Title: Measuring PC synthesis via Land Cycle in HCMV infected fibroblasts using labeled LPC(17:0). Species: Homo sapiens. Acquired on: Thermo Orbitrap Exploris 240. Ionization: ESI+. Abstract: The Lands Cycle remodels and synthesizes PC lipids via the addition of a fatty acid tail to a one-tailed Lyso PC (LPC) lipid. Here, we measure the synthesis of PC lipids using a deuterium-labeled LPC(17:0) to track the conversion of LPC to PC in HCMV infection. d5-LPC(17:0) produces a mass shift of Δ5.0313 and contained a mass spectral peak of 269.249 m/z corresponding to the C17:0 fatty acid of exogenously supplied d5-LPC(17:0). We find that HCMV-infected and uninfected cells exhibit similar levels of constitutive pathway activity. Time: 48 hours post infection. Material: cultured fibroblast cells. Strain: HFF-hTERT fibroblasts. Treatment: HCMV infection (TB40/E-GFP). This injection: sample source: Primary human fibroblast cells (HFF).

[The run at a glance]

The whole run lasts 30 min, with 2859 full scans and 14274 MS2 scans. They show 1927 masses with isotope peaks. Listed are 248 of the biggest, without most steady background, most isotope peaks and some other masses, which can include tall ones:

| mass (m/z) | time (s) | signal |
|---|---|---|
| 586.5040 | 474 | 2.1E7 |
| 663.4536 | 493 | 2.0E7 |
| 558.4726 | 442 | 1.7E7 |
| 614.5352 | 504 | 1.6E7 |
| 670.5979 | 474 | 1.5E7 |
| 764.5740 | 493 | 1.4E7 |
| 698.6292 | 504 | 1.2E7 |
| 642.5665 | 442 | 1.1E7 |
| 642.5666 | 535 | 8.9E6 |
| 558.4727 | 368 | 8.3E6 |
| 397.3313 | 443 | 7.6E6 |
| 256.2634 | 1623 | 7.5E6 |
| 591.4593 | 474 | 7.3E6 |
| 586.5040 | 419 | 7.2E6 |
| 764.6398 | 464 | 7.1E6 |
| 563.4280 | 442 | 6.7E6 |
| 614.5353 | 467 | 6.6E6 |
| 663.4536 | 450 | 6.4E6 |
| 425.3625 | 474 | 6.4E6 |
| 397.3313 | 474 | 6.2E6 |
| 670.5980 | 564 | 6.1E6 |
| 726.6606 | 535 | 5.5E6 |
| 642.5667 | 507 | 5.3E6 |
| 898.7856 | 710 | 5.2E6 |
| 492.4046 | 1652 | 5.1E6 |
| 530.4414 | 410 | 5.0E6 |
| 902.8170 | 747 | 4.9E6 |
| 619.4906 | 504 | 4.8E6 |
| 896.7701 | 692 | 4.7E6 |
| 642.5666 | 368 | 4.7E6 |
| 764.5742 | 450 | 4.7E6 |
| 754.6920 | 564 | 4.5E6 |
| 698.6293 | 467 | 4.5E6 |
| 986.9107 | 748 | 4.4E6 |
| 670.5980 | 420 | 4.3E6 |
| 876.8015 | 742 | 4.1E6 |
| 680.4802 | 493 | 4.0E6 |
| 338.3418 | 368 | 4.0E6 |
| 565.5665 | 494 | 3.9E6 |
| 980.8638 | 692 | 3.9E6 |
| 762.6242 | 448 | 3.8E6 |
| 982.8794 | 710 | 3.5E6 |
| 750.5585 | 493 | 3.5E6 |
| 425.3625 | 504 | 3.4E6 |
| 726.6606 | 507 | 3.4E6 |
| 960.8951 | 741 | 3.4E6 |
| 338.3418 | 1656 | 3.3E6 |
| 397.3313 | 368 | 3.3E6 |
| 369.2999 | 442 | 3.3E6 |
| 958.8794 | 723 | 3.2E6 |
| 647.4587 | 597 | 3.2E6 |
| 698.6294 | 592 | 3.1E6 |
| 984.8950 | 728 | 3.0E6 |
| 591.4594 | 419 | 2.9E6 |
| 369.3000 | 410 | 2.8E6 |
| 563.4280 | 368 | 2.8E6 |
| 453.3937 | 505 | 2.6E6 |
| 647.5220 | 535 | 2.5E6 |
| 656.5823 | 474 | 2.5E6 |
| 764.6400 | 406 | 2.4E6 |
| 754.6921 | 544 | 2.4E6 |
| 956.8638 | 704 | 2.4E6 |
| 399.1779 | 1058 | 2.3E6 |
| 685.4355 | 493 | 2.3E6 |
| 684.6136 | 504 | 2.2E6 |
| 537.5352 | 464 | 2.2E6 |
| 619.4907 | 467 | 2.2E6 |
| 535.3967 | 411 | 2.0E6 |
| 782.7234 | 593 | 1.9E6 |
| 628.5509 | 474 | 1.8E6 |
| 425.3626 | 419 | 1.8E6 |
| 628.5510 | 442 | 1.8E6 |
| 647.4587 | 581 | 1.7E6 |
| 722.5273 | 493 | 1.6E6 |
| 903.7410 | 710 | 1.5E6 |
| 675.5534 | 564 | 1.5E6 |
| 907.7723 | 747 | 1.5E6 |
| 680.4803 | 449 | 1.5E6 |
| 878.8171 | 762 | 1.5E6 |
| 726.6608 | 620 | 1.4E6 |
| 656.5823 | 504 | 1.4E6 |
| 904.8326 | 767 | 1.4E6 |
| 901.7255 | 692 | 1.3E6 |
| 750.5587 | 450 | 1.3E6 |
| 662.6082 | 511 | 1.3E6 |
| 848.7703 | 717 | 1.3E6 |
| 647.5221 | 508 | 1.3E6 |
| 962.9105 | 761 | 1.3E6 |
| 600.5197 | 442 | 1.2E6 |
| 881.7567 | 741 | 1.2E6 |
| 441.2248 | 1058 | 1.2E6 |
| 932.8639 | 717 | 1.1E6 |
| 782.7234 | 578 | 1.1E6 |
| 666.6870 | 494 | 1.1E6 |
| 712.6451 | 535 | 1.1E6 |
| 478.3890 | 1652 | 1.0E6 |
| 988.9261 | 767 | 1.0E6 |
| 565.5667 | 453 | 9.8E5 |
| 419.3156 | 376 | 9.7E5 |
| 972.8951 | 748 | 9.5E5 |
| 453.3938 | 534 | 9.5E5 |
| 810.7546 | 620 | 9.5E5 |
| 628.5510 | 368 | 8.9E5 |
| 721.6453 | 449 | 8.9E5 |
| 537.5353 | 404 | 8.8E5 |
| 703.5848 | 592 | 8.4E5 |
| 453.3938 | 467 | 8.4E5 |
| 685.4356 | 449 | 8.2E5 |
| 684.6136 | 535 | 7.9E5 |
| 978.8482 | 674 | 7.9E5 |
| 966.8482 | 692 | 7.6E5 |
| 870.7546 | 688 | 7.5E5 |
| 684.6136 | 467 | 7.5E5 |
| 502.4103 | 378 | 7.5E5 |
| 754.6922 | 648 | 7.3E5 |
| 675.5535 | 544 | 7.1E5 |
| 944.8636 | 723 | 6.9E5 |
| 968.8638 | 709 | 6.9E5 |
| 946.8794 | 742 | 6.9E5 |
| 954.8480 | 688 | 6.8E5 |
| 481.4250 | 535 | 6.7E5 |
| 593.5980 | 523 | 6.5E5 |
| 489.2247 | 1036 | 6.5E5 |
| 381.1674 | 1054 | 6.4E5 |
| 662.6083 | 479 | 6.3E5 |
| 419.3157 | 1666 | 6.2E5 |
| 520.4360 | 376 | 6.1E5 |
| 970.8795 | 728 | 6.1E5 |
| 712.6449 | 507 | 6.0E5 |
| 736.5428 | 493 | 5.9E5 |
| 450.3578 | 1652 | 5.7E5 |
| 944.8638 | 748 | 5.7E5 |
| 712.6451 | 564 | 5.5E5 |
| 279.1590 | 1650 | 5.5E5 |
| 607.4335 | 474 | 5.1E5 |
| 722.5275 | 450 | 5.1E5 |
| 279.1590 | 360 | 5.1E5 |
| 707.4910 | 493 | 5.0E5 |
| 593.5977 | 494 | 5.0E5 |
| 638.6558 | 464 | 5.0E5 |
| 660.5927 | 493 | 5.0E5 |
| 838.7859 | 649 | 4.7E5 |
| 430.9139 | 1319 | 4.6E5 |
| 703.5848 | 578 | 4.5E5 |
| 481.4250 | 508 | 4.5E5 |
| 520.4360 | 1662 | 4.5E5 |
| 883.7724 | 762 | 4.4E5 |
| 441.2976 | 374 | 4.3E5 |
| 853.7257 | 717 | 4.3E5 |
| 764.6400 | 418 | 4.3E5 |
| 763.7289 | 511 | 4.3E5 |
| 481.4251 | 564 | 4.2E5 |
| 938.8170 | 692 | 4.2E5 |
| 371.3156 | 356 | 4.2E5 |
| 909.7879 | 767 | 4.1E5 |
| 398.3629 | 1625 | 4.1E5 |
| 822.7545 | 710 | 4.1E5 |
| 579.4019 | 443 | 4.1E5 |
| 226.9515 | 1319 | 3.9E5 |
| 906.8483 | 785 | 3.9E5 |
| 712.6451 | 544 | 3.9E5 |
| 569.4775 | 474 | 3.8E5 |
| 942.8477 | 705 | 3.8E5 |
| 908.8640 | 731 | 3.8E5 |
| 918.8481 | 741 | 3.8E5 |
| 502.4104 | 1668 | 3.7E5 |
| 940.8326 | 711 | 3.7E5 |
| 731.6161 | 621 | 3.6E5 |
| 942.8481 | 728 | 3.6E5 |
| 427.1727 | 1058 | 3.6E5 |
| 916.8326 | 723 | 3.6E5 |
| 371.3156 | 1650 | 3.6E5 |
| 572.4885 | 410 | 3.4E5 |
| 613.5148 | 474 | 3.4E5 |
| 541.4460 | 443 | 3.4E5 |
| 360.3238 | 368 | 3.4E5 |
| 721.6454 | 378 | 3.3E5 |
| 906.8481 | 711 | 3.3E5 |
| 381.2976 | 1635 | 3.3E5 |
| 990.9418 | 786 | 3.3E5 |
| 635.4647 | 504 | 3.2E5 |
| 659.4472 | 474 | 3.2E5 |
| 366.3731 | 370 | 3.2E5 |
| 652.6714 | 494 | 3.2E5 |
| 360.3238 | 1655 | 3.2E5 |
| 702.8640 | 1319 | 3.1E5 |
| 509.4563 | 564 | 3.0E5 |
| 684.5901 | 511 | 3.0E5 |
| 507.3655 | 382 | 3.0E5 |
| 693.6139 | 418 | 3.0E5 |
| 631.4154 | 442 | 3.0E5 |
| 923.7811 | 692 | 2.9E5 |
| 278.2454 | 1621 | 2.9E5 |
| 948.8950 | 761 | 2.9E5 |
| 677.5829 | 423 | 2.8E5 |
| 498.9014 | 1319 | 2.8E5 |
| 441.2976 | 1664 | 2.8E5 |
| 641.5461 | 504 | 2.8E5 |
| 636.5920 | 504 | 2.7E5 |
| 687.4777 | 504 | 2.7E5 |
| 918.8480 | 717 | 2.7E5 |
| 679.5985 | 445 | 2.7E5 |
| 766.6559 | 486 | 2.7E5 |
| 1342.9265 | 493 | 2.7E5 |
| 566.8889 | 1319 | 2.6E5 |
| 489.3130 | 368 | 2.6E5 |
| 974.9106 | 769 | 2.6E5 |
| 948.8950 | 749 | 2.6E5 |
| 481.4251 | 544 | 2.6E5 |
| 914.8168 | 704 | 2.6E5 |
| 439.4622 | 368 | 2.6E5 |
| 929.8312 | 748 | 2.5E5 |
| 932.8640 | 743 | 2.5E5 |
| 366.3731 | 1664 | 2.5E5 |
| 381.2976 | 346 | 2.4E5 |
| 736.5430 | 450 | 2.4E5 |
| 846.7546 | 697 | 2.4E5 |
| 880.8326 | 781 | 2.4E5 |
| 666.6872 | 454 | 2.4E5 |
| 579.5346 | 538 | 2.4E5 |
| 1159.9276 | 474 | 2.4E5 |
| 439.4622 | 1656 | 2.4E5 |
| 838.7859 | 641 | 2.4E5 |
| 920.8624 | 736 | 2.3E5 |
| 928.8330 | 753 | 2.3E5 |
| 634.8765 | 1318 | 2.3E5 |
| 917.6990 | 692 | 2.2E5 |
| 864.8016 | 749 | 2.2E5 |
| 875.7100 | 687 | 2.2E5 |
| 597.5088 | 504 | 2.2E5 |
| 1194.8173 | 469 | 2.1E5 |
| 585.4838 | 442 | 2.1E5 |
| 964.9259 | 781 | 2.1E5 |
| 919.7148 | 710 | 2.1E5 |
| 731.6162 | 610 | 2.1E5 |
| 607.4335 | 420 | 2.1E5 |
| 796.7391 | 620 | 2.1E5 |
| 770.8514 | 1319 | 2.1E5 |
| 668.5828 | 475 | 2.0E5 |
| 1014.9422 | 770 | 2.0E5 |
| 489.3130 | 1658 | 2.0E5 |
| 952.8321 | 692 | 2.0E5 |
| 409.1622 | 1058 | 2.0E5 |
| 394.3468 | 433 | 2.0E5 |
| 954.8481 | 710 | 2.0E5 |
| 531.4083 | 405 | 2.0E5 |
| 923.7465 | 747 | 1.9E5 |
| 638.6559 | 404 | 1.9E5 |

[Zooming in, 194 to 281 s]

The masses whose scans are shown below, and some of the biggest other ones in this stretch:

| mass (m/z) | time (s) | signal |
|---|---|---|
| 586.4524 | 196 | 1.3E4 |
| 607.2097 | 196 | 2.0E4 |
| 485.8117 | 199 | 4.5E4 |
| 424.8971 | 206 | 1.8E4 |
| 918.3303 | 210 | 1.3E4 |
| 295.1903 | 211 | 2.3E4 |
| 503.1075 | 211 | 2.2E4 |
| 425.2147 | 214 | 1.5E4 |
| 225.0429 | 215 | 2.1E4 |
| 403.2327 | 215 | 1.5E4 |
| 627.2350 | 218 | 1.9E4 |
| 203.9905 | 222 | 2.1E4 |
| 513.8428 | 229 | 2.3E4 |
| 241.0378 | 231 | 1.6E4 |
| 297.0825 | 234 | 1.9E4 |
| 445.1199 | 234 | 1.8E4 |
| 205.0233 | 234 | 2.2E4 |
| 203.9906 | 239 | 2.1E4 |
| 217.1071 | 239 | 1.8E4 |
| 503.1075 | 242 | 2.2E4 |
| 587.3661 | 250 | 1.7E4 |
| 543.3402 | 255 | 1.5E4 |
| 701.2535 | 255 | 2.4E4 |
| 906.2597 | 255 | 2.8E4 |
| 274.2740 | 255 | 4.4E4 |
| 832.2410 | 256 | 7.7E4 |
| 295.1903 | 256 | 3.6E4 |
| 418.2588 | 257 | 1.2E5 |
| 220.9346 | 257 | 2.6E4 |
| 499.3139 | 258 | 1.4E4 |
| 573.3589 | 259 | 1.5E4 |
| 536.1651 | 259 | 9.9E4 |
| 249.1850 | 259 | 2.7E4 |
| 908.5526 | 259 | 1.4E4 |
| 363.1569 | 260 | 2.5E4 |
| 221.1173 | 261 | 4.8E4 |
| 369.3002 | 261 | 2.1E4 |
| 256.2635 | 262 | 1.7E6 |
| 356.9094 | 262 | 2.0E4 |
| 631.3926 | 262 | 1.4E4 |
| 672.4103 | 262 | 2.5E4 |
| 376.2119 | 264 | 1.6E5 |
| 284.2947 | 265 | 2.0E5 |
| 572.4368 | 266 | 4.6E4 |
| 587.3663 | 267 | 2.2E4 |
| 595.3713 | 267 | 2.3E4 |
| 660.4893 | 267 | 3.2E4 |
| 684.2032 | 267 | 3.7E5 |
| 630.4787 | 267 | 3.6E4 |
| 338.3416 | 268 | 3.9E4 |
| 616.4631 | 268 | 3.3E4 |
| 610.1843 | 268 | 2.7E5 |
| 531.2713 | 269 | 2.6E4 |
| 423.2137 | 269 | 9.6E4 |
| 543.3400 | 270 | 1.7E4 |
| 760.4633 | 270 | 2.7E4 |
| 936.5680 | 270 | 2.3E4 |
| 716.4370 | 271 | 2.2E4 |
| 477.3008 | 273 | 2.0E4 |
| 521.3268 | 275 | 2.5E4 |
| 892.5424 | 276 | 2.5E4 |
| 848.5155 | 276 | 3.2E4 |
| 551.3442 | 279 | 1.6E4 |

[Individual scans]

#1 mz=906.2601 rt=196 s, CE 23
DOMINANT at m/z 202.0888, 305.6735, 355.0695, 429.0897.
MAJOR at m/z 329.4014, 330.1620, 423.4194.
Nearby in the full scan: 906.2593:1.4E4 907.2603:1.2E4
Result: Likely siloxane background ion. A better scan would help confirm this.

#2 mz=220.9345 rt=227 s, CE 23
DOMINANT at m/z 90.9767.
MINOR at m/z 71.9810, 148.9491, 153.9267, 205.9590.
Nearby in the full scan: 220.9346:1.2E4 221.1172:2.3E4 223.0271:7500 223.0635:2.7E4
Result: Likely inorganic or metal-containing ion. The spectrum may be mixed.

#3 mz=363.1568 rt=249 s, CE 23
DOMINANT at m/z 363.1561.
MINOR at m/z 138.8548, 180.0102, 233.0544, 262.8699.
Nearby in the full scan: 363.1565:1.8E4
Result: Ion formula probably C21H24NaO4+. Another ion of the same compound would help confirm this.

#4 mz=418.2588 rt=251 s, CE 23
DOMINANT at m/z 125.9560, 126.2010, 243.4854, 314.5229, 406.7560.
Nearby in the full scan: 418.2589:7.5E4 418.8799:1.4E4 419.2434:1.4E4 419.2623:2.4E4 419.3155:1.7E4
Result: Ion formula probably C24H36NO5+. Another ion of the same compound would help confirm this. Much of the strong signal is not assigned to this ion.

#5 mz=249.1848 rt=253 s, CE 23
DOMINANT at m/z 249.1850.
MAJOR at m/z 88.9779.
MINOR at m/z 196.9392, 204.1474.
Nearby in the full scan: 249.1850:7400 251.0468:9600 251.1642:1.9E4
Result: Ion formula probably C16H25O2+. May be an in-source fragment.

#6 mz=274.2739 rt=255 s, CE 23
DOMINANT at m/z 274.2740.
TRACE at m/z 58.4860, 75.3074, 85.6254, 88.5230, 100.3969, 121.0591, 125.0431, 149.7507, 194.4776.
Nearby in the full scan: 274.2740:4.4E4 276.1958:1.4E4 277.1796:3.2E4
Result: Ion formula probably C16H36NO2+. A better scan would help confirm this.

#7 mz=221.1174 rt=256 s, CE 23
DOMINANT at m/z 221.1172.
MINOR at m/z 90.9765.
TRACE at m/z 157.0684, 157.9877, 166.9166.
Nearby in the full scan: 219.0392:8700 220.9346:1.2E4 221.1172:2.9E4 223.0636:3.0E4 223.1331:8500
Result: Ion formula probably C13H17O3+. A better scan would help confirm this.

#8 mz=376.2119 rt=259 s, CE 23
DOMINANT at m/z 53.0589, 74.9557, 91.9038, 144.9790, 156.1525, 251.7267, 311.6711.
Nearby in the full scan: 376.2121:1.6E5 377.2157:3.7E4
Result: Ion formula probably C21H30NO5+. Another ion of the same compound would help confirm this. Much of the strong signal is not assigned to this ion.

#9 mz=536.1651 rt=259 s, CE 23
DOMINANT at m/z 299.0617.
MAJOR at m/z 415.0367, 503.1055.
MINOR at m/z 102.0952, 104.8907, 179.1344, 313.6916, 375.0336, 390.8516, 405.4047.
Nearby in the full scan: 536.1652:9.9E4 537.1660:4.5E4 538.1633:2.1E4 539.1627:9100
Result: Likely siloxane background ion. A better scan would help confirm this.

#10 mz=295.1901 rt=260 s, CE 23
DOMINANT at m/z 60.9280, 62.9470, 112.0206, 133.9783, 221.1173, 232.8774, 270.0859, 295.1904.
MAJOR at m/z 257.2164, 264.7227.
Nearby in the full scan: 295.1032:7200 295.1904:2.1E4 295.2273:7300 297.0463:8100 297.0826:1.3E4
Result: Ion formula probably C17H27O4+. Another ion of the same compound would help confirm this. Much of the strong signal is not assigned to this ion.

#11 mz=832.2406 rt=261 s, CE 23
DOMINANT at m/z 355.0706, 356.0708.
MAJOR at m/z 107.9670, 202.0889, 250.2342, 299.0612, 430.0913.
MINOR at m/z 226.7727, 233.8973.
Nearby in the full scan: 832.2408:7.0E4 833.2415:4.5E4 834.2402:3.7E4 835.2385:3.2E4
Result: Likely siloxane background ion. A better scan would help confirm this.

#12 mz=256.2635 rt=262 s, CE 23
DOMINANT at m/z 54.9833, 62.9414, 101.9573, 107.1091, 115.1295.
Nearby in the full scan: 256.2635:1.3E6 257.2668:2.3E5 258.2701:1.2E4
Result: Ion formula probably C16H34NO+. Another ion of the same compound would help confirm this. Much of the strong signal is not assigned to this ion.

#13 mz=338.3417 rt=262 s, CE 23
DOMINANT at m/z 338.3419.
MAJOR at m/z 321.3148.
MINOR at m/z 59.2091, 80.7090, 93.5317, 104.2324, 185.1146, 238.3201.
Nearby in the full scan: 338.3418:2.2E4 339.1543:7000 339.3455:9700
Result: Ion formula C22H44NO+; adduct and structure open. A better scan would help confirm this.

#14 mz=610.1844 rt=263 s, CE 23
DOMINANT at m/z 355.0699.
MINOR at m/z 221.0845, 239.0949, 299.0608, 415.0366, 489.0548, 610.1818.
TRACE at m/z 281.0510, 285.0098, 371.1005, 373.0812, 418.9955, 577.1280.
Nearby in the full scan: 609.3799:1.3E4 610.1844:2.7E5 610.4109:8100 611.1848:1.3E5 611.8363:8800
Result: Likely siloxane background ion.

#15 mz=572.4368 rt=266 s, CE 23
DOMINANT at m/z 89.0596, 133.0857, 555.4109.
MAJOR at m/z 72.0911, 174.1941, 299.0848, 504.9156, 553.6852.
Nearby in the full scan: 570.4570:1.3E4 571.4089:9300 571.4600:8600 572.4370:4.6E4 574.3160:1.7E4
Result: Ion formula probably C28H62NO10+.
Possible structures for C28H58O10 [M+NH4]+ (probability): 27% CCCCCCCCCCOCCOCCOCCOCCOCCOCCOCCOCCOCCO; 73% other
Peaks: 89.0596 = C4H9O2+; 133.0857 = C6H13O3+; 555.4109 = C28H59O10+ (loss of NH3)

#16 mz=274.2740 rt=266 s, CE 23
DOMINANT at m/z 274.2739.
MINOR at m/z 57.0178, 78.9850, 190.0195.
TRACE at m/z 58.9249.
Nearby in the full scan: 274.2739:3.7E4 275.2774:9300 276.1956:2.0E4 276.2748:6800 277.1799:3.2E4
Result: Ion formula probably C16H36NO2+. A better scan would help confirm this.

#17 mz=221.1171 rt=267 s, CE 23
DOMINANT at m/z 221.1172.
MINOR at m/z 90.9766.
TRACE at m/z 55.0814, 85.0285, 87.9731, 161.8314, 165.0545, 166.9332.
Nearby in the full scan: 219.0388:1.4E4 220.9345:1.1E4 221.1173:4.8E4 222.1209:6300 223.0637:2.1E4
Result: Ion formula probably C13H17O3+. A better scan would help confirm this.

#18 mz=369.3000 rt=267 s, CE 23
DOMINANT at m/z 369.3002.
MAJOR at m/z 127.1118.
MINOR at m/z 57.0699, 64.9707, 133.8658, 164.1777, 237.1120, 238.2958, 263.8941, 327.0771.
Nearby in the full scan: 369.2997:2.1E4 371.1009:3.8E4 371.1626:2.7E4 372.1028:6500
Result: Ion formula probably C22H41O4+.

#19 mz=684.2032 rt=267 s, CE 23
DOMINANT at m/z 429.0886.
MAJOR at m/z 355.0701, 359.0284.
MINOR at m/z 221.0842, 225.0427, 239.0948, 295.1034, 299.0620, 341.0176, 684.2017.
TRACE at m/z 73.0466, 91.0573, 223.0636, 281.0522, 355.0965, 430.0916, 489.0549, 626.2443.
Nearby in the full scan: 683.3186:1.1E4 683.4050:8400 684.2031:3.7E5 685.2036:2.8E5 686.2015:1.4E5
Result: Likely siloxane background ion.

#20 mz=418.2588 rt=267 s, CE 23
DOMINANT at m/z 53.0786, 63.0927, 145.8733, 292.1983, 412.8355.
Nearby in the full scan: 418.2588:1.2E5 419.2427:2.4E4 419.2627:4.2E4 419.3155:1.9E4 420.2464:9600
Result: Ion formula probably C24H36NO5+. A better scan would help confirm this. Much of the strong signal is not assigned to this ion.

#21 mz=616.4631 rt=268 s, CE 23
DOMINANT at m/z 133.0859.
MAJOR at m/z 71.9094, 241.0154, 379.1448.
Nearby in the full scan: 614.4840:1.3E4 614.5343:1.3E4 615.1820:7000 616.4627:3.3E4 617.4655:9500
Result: Ion formula probably C30H66NO11+. A better scan would help confirm this.

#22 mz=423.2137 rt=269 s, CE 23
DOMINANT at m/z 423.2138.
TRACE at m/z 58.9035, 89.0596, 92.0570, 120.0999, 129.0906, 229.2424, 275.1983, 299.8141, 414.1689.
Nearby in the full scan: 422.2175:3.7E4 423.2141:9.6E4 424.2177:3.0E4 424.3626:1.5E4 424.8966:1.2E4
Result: Ion formula probably C24H32NaO5+. Another ion of the same compound would help confirm this.

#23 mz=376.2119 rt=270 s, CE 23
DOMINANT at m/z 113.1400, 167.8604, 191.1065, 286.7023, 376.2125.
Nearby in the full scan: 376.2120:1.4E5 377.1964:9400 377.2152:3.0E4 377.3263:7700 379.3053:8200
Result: Ion formula probably C21H30NO5+. A better scan would help confirm this. Much of the strong signal is not assigned to this ion.

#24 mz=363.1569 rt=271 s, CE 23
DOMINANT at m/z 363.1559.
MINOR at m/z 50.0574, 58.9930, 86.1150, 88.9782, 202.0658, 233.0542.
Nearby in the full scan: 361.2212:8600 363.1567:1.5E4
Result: Ion formula probably C21H24NaO4+. Another ion of the same compound would help confirm this.

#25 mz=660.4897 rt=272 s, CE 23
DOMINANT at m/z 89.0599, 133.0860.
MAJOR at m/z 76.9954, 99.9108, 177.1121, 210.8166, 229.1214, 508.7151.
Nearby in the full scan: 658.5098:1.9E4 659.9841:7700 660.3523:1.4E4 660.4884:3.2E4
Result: Ion formula probably C32H70NO12+.
Possible structures for C32H66O12 [M+NH4]+ (probability): 30% CCCCCCCCCCOCCOCCOCCOCCOCCOCCOCCOCCOCCOCCOCCO; 70% other
Peaks: 89.0599 = C4H9O2+; 133.0860 = C6H13O3+; 177.1121 = C8H17O4+; 229.1214 = C15H17O2+

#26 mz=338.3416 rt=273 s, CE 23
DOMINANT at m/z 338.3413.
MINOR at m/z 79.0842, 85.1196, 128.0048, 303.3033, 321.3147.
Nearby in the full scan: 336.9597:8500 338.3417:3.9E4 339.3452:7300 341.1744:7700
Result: Ion formula C22H44NO+; adduct and structure open.

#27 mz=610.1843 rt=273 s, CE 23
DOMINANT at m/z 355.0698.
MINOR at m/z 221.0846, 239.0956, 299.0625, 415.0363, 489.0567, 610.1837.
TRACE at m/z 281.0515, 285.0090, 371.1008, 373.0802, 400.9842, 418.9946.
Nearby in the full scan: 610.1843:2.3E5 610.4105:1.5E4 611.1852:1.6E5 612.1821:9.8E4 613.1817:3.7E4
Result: Likely siloxane background ion.

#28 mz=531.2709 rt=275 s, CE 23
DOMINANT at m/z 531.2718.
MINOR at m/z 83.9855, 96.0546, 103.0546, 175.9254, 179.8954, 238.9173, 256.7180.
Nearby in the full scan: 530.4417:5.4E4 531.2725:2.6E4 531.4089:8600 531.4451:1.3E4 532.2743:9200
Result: Ion formula probably C24H45NaO9P+. Another ion of the same compound would help confirm this. The spectrum may be mixed.

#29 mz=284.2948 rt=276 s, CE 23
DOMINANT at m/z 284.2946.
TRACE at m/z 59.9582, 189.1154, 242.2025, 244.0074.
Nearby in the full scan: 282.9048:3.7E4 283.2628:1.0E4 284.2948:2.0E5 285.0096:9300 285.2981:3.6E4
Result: Ion formula probably C18H38NO+.

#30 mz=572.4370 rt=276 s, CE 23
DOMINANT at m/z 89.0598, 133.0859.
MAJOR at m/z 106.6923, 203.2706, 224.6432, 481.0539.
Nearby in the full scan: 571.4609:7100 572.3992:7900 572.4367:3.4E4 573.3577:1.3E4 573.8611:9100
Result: Ion formula probably C28H62NO10+.
Possible structures for C28H58O10 [M+NH4]+ (probability): 26% CCCCCCCCCCOCCOCCOCCOCCOCCOCCOCCOCCOCCO; 74% other
Peaks: 89.0598 = C4H9O2+; 133.0859 = C6H13O3+

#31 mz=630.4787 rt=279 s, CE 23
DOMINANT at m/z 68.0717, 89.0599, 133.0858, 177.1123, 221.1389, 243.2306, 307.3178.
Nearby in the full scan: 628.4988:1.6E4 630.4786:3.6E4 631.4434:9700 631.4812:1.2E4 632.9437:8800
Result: Ion formula probably C31H68NO11+.
Possible structures for C31H64O11 [M+NH4]+ (probability): 12% CCCCCCCCCCCOCCOCCOCCOCCOCCOCCOCCOCCOCCOCCO; 88% other
Peaks: 89.0599 = C4H9O2+; 133.0858 = C6H13O3+; 177.1123 = C8H17O4+; 221.1389 = C10H21O5+

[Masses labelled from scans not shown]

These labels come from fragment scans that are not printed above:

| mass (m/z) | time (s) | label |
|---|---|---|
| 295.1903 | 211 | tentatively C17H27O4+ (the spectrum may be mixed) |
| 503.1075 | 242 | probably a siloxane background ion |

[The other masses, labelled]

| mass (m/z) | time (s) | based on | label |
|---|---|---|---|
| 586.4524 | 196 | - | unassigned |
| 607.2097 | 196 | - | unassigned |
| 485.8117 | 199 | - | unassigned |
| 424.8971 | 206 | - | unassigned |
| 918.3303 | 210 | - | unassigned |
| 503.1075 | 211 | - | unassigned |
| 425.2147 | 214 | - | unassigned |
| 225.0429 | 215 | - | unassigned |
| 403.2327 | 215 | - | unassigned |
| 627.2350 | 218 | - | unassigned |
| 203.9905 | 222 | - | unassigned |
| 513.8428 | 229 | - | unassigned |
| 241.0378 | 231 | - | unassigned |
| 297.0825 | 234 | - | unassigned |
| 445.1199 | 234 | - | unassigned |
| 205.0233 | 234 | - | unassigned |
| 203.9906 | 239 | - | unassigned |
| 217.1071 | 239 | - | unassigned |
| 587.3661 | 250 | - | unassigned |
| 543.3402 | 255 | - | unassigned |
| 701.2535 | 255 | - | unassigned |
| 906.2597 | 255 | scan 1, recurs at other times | probably a siloxane background ion (perhaps background, or a peak's tail) |
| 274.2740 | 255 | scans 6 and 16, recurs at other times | tentatively C16H36NO2+ (perhaps background, or a peak's tail) |
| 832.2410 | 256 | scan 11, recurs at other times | probably a siloxane background ion (perhaps background, or a peak's tail) |
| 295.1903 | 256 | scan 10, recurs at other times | tentatively C17H27O4+ (the spectrum may be mixed) (perhaps background, or a peak's tail) |
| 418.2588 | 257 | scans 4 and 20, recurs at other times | tentatively C24H36NO5+ (the spectrum may be mixed) (perhaps background, or a peak's tail) |
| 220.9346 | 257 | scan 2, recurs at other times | probably an inorganic or metal-containing ion (perhaps background, or a peak's tail) |
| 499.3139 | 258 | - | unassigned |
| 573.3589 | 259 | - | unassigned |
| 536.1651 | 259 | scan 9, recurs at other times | probably a siloxane background ion (perhaps background, or a peak's tail) |
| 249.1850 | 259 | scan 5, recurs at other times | tentatively C16H25O2+ (perhaps background, or a peak's tail) |
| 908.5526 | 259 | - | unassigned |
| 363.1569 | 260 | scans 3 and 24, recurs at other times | tentatively C21H24NaO4+ (perhaps background, or a peak's tail) |
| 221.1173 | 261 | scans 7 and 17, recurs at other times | tentatively C13H17O3+ (perhaps background, or a peak's tail) |
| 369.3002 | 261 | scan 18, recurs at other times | tentatively C22H41O4+ (perhaps background, or a peak's tail) |
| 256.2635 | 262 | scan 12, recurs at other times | tentatively C16H34NO+ (the spectrum may be mixed) (perhaps background, or a peak's tail) |
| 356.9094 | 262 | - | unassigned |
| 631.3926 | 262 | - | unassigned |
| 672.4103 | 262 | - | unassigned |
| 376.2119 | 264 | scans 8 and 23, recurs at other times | tentatively C21H30NO5+ (the spectrum may be mixed) (perhaps background, or a peak's tail) |
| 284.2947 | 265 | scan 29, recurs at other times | tentatively C18H38NO+ (perhaps background, or a peak's tail) |
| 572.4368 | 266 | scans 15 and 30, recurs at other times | tentatively C28H62NO10+ (perhaps background, or a peak's tail) |
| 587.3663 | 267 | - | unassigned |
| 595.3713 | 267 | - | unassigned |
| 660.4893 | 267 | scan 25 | tentatively C32H70NO12+ |
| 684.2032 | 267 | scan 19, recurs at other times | probably a siloxane background ion (perhaps background, or a peak's tail) |
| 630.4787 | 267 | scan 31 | tentatively C31H68NO11+ |
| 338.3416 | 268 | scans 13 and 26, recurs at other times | probably C22H44NO+ (perhaps background, or a peak's tail) |
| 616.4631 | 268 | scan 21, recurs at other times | tentatively C30H66NO11+ (perhaps background, or a peak's tail) |
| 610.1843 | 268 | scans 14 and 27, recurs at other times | probably a siloxane background ion (perhaps background, or a peak's tail) |
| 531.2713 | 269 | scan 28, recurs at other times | tentatively C24H45NaO9P+ (the spectrum may be mixed) (perhaps background, or a peak's tail) |
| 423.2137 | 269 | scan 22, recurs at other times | tentatively C24H32NaO5+ (perhaps background, or a peak's tail) |
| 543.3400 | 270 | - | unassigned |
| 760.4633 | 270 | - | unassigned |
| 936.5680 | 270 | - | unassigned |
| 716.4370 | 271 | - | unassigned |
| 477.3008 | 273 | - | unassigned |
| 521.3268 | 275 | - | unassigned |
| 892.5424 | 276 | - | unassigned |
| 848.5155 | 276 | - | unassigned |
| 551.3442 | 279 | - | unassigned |